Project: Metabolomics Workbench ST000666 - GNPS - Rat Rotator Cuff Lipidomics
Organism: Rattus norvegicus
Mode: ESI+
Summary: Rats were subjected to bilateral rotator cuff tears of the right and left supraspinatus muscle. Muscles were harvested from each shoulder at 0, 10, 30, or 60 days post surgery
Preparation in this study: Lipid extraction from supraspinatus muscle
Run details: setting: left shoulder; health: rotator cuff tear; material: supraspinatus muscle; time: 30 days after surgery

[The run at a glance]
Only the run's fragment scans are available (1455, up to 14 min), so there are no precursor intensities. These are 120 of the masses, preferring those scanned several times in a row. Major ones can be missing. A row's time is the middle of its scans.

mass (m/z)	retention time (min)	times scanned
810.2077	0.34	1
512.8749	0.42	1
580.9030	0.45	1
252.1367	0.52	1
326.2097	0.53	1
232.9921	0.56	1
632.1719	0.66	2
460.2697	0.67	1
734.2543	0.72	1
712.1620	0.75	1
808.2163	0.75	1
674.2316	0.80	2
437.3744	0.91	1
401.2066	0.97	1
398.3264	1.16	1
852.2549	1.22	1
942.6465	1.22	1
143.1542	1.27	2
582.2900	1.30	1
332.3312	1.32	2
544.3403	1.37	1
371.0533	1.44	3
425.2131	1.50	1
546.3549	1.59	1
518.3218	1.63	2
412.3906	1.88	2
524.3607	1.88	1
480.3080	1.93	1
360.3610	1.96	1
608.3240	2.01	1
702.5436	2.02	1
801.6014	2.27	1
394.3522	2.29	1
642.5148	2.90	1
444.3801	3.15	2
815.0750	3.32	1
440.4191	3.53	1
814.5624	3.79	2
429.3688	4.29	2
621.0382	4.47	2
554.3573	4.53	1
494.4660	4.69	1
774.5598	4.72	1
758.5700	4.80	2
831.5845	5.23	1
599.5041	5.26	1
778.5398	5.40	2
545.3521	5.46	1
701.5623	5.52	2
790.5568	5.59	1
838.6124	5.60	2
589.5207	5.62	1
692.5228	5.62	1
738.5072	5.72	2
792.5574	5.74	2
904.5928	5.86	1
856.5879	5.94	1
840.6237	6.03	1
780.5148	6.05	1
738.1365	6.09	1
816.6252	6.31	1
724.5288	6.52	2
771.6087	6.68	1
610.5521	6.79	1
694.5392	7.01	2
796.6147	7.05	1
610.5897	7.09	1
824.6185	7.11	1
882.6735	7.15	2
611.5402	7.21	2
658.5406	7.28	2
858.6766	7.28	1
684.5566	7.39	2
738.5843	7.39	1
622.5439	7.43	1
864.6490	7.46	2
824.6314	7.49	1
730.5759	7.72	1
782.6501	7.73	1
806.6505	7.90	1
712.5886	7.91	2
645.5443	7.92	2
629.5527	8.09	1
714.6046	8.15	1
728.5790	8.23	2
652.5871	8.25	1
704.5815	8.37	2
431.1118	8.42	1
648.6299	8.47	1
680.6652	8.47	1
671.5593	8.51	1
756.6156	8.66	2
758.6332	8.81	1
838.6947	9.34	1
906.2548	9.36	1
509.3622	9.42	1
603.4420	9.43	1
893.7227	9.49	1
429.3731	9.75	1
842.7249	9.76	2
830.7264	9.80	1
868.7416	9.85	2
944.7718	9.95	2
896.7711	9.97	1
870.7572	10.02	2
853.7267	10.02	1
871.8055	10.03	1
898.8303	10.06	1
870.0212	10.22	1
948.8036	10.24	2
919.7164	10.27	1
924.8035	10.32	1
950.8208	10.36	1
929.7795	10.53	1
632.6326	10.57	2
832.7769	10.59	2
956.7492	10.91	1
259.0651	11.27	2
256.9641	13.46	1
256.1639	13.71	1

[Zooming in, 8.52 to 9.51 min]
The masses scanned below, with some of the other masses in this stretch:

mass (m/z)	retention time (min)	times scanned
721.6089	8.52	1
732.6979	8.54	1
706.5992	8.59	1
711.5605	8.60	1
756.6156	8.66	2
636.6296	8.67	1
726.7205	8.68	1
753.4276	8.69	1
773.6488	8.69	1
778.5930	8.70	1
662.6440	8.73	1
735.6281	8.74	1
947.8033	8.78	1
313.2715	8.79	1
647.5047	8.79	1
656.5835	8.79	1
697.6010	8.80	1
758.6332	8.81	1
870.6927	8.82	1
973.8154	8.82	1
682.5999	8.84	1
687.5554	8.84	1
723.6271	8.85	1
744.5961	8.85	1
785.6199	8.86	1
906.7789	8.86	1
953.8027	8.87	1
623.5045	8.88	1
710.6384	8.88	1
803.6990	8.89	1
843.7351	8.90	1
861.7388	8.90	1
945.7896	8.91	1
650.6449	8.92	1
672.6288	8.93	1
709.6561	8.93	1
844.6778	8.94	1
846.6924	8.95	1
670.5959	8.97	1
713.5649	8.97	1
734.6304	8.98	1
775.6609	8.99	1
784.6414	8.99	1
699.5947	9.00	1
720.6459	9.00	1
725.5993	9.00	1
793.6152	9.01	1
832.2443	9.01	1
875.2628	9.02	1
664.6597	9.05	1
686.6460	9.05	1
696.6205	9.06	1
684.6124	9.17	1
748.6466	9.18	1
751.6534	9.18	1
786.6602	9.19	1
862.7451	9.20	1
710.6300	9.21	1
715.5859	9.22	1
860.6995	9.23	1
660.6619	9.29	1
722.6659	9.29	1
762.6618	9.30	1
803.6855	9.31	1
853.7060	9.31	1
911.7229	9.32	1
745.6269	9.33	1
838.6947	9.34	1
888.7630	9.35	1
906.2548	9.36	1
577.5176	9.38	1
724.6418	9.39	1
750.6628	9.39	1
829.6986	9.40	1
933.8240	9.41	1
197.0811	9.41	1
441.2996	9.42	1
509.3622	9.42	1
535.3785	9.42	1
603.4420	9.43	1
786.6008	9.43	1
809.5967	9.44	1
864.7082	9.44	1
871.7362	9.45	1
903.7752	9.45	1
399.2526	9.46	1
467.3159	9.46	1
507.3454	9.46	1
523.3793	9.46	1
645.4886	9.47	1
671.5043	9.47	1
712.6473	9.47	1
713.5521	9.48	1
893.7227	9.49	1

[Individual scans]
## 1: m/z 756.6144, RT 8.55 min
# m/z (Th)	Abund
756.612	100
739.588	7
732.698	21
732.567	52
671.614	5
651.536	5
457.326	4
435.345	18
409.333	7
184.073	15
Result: [M+NH4]+ of TG 44:6, C47H78O6 (rule-based lipid annotation). Sum composition; the individual chains are not resolved.
Peak assignments: 756.612 C47H82NO6+ precursor; 739.588 C47H79O6+ (NH3 lost); 651.536 C43H71O4+; 435.345 C27H47O4+; 409.333 C25H45O4+

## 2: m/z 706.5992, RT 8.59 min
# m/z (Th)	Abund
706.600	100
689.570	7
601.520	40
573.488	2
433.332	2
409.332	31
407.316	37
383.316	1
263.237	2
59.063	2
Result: Likely formula C43H76O6 ([M+NH4]+, ion C43H80NO6+).
Peak assignments: 706.600 C43H80NO6+ precursor; 689.570 C43H77O6+ (NH3 lost); 601.520 C39H69O4+; 573.488 C37H65O4+; 433.332 C27H45O4+; 409.332 C25H45O4+; 407.316 C25H43O4+; 263.237 C18H31O+

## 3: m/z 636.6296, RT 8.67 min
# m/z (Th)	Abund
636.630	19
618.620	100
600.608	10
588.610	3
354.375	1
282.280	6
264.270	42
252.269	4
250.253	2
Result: Cer 18:1;O2/23:0, C41H81NO3, [M+H]+; ceramide by its class-specific fragments.
Peak assignments: 636.630 C41H82NO3+ precursor; 618.620 C41H80NO2+ (H2O lost); 600.608 C41H78NO+ (2 H2O lost); 282.280 C18H36NO+; 264.270 C18H34N+

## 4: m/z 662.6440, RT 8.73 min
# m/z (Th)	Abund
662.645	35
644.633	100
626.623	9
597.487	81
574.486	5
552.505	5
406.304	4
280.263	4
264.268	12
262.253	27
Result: Likely formula C43H83NO3 ([M+H]+, ion C43H84NO3+).
Peak assignments: 662.645 C43H84NO3+ precursor; 644.633 C43H82NO2+ (H2O lost); 626.623 C43H80NO+ (2 H2O lost); 264.268 C18H34N+; 262.253 C18H32N+

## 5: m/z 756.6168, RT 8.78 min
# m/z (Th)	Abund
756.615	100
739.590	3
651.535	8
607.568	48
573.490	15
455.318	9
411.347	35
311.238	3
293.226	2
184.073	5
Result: [M+NH4]+ of TG 44:6, C47H78O6 (rule-based lipid annotation).
Peak assignments: 756.615 C47H82NO6+ precursor; 739.590 C47H79O6+ (NH3 lost); 651.535 C43H71O4+; 607.568 C39H75O4+; 573.490 C37H65O4+; 455.318 C29H43O4+; 411.347 C25H47O4+; 311.238 C22H31O+; 293.226 C22H29+

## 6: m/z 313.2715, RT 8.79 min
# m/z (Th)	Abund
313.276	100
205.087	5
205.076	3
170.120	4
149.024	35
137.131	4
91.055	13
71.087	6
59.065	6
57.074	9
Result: By mass alone: 91.055 C7H7+.

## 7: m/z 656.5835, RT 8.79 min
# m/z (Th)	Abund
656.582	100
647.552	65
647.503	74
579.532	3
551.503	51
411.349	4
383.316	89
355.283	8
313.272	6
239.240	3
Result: Likely formula C39H74O6 ([M+NH4]+, ion C39H78NO6+). Class: Glycerolipids.
Peak assignments: 656.582 C39H78NO6+ precursor; 551.503 C35H67O4+; 411.349 C25H47O4+; 383.316 C23H43O4+; 355.283 C21H39O4+; 313.272 C19H37O3+

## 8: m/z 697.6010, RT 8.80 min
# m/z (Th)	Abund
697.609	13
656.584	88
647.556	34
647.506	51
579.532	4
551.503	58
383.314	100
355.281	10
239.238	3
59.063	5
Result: Ranked ion formulas (unconfirmed): C41H82N2O4P+ 0.19.

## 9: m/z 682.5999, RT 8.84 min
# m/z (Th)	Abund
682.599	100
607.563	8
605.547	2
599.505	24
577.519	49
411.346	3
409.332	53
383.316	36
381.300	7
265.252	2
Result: Likely formula C41H76O6 ([M+NH4]+, ion C41H80NO6+). Class: Glycerolipids.
Peak assignments: 682.599 C41H80NO6+ precursor; 577.519 C37H69O4+; 411.346 C25H47O4+; 409.332 C25H45O4+; 383.316 C23H43O4+; 381.300 C23H41O4+

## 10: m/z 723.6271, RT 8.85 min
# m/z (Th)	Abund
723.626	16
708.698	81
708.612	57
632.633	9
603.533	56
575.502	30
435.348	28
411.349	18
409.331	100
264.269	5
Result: Composition C43H83N2O6+; not identified further. Another ion of the same compound would help confirm this.
Peak assignments: 723.626 C43H83N2O6+ precursor; 632.633 C42H82NO2+ (CHNO4 lost); 435.348 C27H47O4+; 411.349 C25H47O4+; 409.331 C25H45O4+; 264.269 C18H34N+

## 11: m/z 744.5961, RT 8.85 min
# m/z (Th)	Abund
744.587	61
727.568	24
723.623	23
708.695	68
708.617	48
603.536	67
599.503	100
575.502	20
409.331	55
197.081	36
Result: Losses from the precursor: NH3 to 727.568, HCl to 708.617.

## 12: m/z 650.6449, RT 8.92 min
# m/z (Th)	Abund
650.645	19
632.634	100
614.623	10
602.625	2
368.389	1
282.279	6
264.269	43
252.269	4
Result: Fragments are those of a ceramide. Mass fits Cer 18:1;O2/24:0, C42H83NO3, as [M+H]+.
Peak assignments: 650.645 C42H84NO3+ precursor; 632.634 C42H82NO2+ (H2O lost); 614.623 C42H80NO+ (2 H2O lost); 282.279 C18H36NO+; 264.269 C18H34N+

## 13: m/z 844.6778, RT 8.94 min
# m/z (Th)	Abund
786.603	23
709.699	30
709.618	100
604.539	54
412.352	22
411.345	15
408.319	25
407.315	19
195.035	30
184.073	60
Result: PC 40:1, C48H94NO8P, [M+H]+; phosphatidylcholine by its class-specific fragments. Only the total of carbons and double bonds is known.
Peak assignments: 786.603 C44H85NO8P+ (C4H10 lost); 709.618 C47H81O4+; 411.345 C25H47O4+; 407.315 C25H43O4+; 184.073 C5H15NO4P+

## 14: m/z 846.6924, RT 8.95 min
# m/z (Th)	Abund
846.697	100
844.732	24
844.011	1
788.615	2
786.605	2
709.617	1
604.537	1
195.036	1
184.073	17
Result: Level 3: PC 40:0 | C48H96NO8P | [M+H]+.
Peak assignments: 846.697 C48H97NO8P+ precursor; 788.615 C44H87NO8P+ (C4H10 lost); 709.617 C47H81O4+; 184.073 C5H15NO4P+

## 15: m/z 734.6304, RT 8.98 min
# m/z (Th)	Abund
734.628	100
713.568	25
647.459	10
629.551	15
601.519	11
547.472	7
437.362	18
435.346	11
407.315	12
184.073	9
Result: Lipid: TG 42:3 (C45H80O6, [M+NH4]+). Only the total of carbons and double bonds is known.
Peak assignments: 734.628 C45H84NO6+ precursor; 629.551 C41H73O4+; 601.519 C39H69O4+; 547.472 C35H63O4+; 437.362 C27H49O4+; 435.346 C27H47O4+; 407.315 C25H43O4+

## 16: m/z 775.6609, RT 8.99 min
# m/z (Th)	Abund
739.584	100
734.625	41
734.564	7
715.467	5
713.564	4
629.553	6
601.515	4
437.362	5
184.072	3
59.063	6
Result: Tentative composition C47H87N2O6+. Another ion of the same compound would help confirm this.

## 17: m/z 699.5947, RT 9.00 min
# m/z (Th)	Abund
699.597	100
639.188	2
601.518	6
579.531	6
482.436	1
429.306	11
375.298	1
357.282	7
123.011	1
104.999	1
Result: Reads as inorganic or metal-containing ion.

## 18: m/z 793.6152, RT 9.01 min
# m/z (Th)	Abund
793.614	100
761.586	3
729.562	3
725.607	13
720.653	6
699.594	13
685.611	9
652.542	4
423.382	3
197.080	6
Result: Losses from the precursor: CH4O to 761.586.

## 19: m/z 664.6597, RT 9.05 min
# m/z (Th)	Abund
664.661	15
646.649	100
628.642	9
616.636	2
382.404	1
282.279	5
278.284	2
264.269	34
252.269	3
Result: The fragments point to ceramide: Cer 18:1;O2/25:0, C43H85NO3, [M+H]+.
Peak assignments: 664.661 C43H86NO3+ precursor; 646.649 C43H84NO2+ (H2O lost); 628.642 C43H82NO+ (2 H2O lost); 282.279 C18H36NO+; 264.269 C18H34N+

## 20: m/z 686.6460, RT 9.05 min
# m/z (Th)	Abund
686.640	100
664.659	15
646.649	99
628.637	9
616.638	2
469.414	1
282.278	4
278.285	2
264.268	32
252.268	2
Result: Tentatively the lipid Cer 43:1;O2 (C43H85NO3, [M+Na]+). Another ion of the same compound would help confirm this.
Peak assignments: 686.640 C43H85NNaO3+ precursor; 282.278 C18H36NO+

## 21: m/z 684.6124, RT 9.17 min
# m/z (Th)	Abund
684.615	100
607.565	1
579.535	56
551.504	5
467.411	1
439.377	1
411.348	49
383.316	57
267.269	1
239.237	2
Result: Lipid: TG 38:0 (C41H78O6, [M+NH4]+).
Peak assignments: 684.615 C41H82NO6+ precursor; 579.535 C37H71O4+; 551.504 C35H67O4+; 411.348 C25H47O4+; 383.316 C23H43O4+

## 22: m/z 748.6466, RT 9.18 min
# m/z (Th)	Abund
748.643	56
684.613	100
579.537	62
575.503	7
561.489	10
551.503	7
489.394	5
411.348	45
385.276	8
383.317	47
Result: Tentative composition C46H86NO6+.
Peak assignments: 748.643 C46H86NO6+ precursor; 684.613 C41H82NO6+ (C5H4 lost); 579.537 C37H71O4+; 575.503 C37H67O4+; 561.489 C36H65O4+; 551.503 C35H67O4+; 489.394 C31H53O4+; 411.348 C25H47O4+; 383.317 C23H43O4+

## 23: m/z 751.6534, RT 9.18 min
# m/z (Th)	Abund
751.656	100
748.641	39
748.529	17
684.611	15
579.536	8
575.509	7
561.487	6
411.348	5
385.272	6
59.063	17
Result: Tentative composition C45H87N2O6+. Another ion of the same compound would help confirm this.

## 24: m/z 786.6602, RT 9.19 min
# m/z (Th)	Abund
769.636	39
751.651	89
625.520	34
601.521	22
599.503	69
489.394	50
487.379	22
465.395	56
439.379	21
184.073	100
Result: The ion is best explained as C49H88NO6+.
Peak assignments: 769.636 C49H85O6+ (NH3 lost); 751.651 C49H85NO4+•; 625.520 C41H69O4+; 601.521 C39H69O4+; 599.503 C39H67O4+; 489.394 C31H53O4+; 487.379 C31H51O4+; 465.395 C29H53O4+; 439.379 C27H51O4+

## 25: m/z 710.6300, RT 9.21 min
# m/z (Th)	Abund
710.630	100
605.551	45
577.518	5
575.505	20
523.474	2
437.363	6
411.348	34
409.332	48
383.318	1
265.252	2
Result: [M+NH4]+ of TG 40:1, C43H80O6 (rule-based lipid annotation). Only the total of carbons and double bonds is known.
Peak assignments: 710.630 C43H84NO6+ precursor; 605.551 C39H73O4+; 577.518 C37H69O4+; 437.363 C27H49O4+; 411.348 C25H47O4+; 409.332 C25H45O4+

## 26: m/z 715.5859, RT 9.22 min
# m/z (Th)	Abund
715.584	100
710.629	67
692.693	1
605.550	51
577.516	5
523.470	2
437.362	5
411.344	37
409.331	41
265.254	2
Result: Appears at about the same time as scan 25, and the two masses fit one molecule, C43H80O6, as [M+NH4]+ there and [M+Na]+ here. That would make the ion C43H80NaO6+.
Peak assignments: 715.584 C43H80NaO6+ precursor; 577.516 C35H70NaO4+; 411.344 C23H48NaO4+

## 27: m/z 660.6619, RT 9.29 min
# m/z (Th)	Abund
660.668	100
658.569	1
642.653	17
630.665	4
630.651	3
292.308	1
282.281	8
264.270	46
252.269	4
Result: Likely formula C44H87NO3 ([M+H-H2O]+, ion C44H86NO2+). Class: Sphingolipids.
Peak assignments: 660.668 C44H86NO2+ precursor; 642.653 C44H84NO+ (H2O lost); 264.270 C18H34N+; 252.269 C17H34N+

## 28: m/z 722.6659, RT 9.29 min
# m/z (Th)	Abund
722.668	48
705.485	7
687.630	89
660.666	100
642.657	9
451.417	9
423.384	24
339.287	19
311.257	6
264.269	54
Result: Composition C45H88NO5+; not identified further. Class: Glycerolipids.
Peak assignments: 722.668 C45H88NO5+ precursor; 687.630 C45H83O4+ (H2O + NH3 lost); 660.666 C44H86NO2+ (CH2O3 lost); 642.657 C44H84NO+ (CH4O4 lost); 451.417 C29H55O3+; 423.384 C27H51O3+; 311.257 C19H35O3+; 264.269 C18H34N+

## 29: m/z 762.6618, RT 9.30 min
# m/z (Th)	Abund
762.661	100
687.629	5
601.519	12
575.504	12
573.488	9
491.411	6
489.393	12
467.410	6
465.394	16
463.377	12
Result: Level 3: TG 44:3 | C47H84O6 | [M+NH4]+.
Peak assignments: 762.661 C47H88NO6+ precursor; 687.629 C45H83O4+ (C2H5NO2 lost); 601.519 C39H69O4+; 575.504 C37H67O4+; 573.488 C37H65O4+; 491.411 C31H55O4+; 489.393 C31H53O4+; 467.410 C29H55O4+; 465.394 C29H53O4+; 463.377 C29H51O4+

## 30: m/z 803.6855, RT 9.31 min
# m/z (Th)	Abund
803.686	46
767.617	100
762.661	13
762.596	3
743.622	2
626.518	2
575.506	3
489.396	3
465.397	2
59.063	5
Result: Tentative composition C49H91N2O6+. Another ion of the same compound would help confirm this. Some main peaks are unassigned, so the spectrum may be mixed.

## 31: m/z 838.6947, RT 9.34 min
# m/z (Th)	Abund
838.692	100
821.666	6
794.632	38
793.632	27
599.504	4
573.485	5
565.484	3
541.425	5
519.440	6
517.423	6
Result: Tentative composition C53H92NO6+. Class: Glycerolipids.
Peak assignments: 838.692 C53H92NO6+ precursor; 821.666 C53H89O6+ (NH3 lost); 794.632 C50H84NO6+ (C3H8 lost); 793.632 C51H85O6+ (C2H7N lost); 599.504 C39H67O4+; 565.484 C35H65O5+; 541.425 C35H57O4+; 519.440 C33H59O4+; 517.423 C33H57O4+

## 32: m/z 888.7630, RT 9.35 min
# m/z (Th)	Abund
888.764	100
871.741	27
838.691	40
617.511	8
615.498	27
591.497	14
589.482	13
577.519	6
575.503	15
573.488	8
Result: Composition C55H102NO7+; not identified further. Class: Glycerolipids.
Peak assignments: 888.764 C55H102NO7+ precursor; 871.741 C55H99O7+ (NH3 lost); 615.498 C39H67O5+; 591.497 C37H67O5+; 589.482 C37H65O5+; 577.519 C37H69O4+; 575.503 C37H67O4+; 573.488 C37H65O4+

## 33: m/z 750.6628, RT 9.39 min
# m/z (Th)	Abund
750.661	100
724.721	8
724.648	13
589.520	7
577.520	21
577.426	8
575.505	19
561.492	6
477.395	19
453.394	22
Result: Composition C46H88NO6+; not identified further. Class: Glycerolipids.
Peak assignments: 750.661 C46H88NO6+ precursor; 724.648 C44H86NO6+ (C2H2 lost); 589.520 C38H69O4+; 577.520 C37H69O4+; 575.505 C37H67O4+; 477.395 C30H53O4+; 453.394 C28H53O4+

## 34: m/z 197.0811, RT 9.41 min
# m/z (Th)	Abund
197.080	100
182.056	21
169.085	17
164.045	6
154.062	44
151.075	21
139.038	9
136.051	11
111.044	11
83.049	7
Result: Tentative composition C10H13O4+. This spectrum alone may not be enough to confirm it.

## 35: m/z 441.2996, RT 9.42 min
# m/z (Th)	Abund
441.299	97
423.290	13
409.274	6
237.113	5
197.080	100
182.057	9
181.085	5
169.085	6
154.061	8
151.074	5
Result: Tentative composition C28H41O4+.
Possible structures for C28H40O4 [M+H]+ (probability): 0.30 CCCCCC=CCC=CCC=CCC=CCCCC1=C(C)C(=O)C(OC)=C(OC)C1=O; 0.70 other
Peak assignments: 441.299 C28H41O4+ precursor; 423.290 C28H39O3+ (H2O lost); 409.274 C27H37O3+ (CH4O lost); 237.113 C13H17O4+; 197.080 C10H13O4+; 169.085 C9H13O3+

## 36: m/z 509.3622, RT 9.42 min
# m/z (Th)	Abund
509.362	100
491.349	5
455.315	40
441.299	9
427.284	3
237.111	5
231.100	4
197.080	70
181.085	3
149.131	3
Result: Losses from the precursor: C5H8 to 441.299. Ranked ion formulas (unconfirmed): C31H50NaO4+ 0.08.

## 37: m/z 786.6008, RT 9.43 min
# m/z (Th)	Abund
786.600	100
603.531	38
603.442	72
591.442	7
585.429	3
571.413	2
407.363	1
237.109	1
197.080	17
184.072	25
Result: Tentative composition C44H85NO8P+.

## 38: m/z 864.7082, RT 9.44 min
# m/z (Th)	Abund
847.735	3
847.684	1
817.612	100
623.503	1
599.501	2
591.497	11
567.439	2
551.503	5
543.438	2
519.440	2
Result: Composition C55H94NO6+; not identified further. Some main peaks are unassigned, so the spectrum may be mixed.

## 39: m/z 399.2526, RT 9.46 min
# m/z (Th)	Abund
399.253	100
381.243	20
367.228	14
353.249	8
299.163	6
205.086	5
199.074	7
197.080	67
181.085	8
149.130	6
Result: Composition C25H35O4+; not identified further.
Peak assignments: 399.253 C25H35O4+ precursor; 381.243 C25H33O3+ (H2O lost); 367.228 C24H31O3+ (CH4O lost); 353.249 C24H33O2+ (CH2O2 lost); 299.163 C19H23O3+; 205.086 C12H13O3+; 197.080 C10H13O4+; 181.085 C10H13O3+

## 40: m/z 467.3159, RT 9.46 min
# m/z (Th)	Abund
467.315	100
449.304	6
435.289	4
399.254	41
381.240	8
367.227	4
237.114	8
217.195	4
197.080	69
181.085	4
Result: Tentative composition C30H43O4+.
Peak assignments: 467.315 C30H43O4+ precursor; 449.304 C30H41O3+ (H2O lost); 435.289 C29H39O3+ (CH4O lost); 399.254 C25H35O4+ (C5H8 lost); 367.227 C24H31O3+; 217.195 C16H25+; 197.080 C10H13O4+

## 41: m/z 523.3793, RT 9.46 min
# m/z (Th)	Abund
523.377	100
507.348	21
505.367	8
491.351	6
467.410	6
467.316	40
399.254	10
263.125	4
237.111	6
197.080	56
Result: Losses from the precursor: H2O to 505.367, CH4O to 491.351, C4H8 to 467.316.

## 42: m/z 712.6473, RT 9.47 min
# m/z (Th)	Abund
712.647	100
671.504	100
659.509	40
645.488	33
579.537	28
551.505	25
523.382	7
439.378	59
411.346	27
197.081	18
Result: Level 3: TG 40:0 | C43H82O6 | [M+NH4]+.
Peak assignments: 712.647 C43H86NO6+ precursor; 579.537 C37H71O4+; 551.505 C35H67O4+; 439.378 C27H51O4+; 411.346 C25H47O4+; 197.081 C10H13O4+

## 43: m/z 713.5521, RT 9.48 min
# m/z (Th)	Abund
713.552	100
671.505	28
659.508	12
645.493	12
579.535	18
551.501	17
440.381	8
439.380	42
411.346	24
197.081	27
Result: Losses from the precursor: C3H6 to 671.505, C6H10O5 to 551.501.

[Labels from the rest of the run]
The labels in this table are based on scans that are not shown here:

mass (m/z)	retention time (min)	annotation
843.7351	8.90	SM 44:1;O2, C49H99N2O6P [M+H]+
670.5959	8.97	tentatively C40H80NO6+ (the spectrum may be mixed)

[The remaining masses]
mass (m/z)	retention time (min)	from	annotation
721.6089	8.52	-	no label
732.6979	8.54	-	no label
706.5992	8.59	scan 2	probably C43H76O6 [M+NH4]+
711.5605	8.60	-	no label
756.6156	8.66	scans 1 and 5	TG 44:6, C47H78O6 [M+NH4]+
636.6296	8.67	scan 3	Cer 18:1;O2/23:0, C41H81NO3 [M+H]+
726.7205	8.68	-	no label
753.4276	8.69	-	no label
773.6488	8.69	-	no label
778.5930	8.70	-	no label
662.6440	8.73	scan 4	probably C43H83NO3 [M+H]+
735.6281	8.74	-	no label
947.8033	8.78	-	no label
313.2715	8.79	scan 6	no label
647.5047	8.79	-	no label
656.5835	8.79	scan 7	probably C39H74O6 [M+NH4]+
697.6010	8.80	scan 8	no label
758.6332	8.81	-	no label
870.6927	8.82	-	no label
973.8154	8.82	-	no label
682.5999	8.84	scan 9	probably C41H76O6 [M+NH4]+
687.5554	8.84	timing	probably [M+Na]+ of the molecule that gives 682.5999 (C41H76O6)
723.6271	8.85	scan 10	probably C43H83N2O6+
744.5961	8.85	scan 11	no label
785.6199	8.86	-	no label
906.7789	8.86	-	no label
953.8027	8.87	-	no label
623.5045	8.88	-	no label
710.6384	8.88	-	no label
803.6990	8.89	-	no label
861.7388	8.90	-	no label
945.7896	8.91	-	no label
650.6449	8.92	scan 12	Cer 18:1;O2/24:0, C42H83NO3 [M+H]+
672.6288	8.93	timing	probably [M+Na]+ of the molecule that gives 650.6449 (Cer 18:1;O2/24:0)
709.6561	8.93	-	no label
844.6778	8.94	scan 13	PC 40:1, C48H94NO8P [M+H]+
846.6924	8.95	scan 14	PC 40:0, C48H96NO8P [M+H]+
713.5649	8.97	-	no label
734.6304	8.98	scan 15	TG 42:3, C45H80O6 [M+NH4]+
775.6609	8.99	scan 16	tentatively C47H87N2O6+
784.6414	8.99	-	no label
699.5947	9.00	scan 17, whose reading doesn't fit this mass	no label
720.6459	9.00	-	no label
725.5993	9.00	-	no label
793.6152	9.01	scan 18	no label
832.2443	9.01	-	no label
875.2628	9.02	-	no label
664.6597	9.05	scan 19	Cer 18:1;O2/25:0, C43H85NO3 [M+H]+
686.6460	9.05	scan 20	tentatively Cer 43:1;O2, C43H85NO3 [M+Na]+
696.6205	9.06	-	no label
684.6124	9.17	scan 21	TG 38:0, C41H78O6 [M+NH4]+
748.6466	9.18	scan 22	tentatively C46H86NO6+
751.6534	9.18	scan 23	tentatively C45H87N2O6+
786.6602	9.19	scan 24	C49H88NO6+
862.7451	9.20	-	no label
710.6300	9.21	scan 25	TG 40:1, C43H80O6 [M+NH4]+
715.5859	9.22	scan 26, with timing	probably [M+Na]+ of the molecule that gives 710.6300 (TG 40:1)
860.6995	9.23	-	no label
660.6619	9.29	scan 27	probably C44H87NO3 [M+H-H2O]+
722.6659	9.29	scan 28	C45H88NO5+
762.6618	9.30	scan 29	TG 44:3, C47H84O6 [M+NH4]+
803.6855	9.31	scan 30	tentatively C49H91N2O6+ (the spectrum may be mixed)
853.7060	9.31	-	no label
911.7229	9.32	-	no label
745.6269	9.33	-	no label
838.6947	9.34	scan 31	tentatively C53H92NO6+
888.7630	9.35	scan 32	C55H102NO7+
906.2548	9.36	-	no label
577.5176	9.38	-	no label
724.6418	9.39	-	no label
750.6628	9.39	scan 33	C46H88NO6+
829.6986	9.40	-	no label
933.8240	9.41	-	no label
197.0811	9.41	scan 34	tentatively C10H13O4+
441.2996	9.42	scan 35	tentatively C28H41O4+
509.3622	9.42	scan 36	no label
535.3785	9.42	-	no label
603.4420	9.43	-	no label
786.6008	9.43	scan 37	tentatively C44H85NO8P+
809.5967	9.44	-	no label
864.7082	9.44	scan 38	probably C55H94NO6+ (the spectrum may be mixed)
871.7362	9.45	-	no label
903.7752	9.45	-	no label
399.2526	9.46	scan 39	C25H35O4+
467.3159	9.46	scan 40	tentatively C30H43O4+
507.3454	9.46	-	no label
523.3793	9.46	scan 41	no label
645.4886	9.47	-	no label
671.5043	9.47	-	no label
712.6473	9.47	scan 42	TG 40:0, C43H82O6 [M+NH4]+
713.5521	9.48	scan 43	no label
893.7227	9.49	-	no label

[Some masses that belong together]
- At 8.84 min, 2 masses probably come from one molecule, C41H76O6: 682.5999 [M+NH4]+ and 687.5554 [M+Na]+.
- At 8.92 min, 2 masses probably come from one molecule, Cer 18:1;O2/24:0 (C42H83NO3): 650.6449 [M+H]+ and 672.6288 [M+Na]+.
- At 9.21 min, 2 masses probably come from one molecule, TG 40:1 (C43H80O6): 710.6300 [M+NH4]+ and 715.5859 [M+Na]+.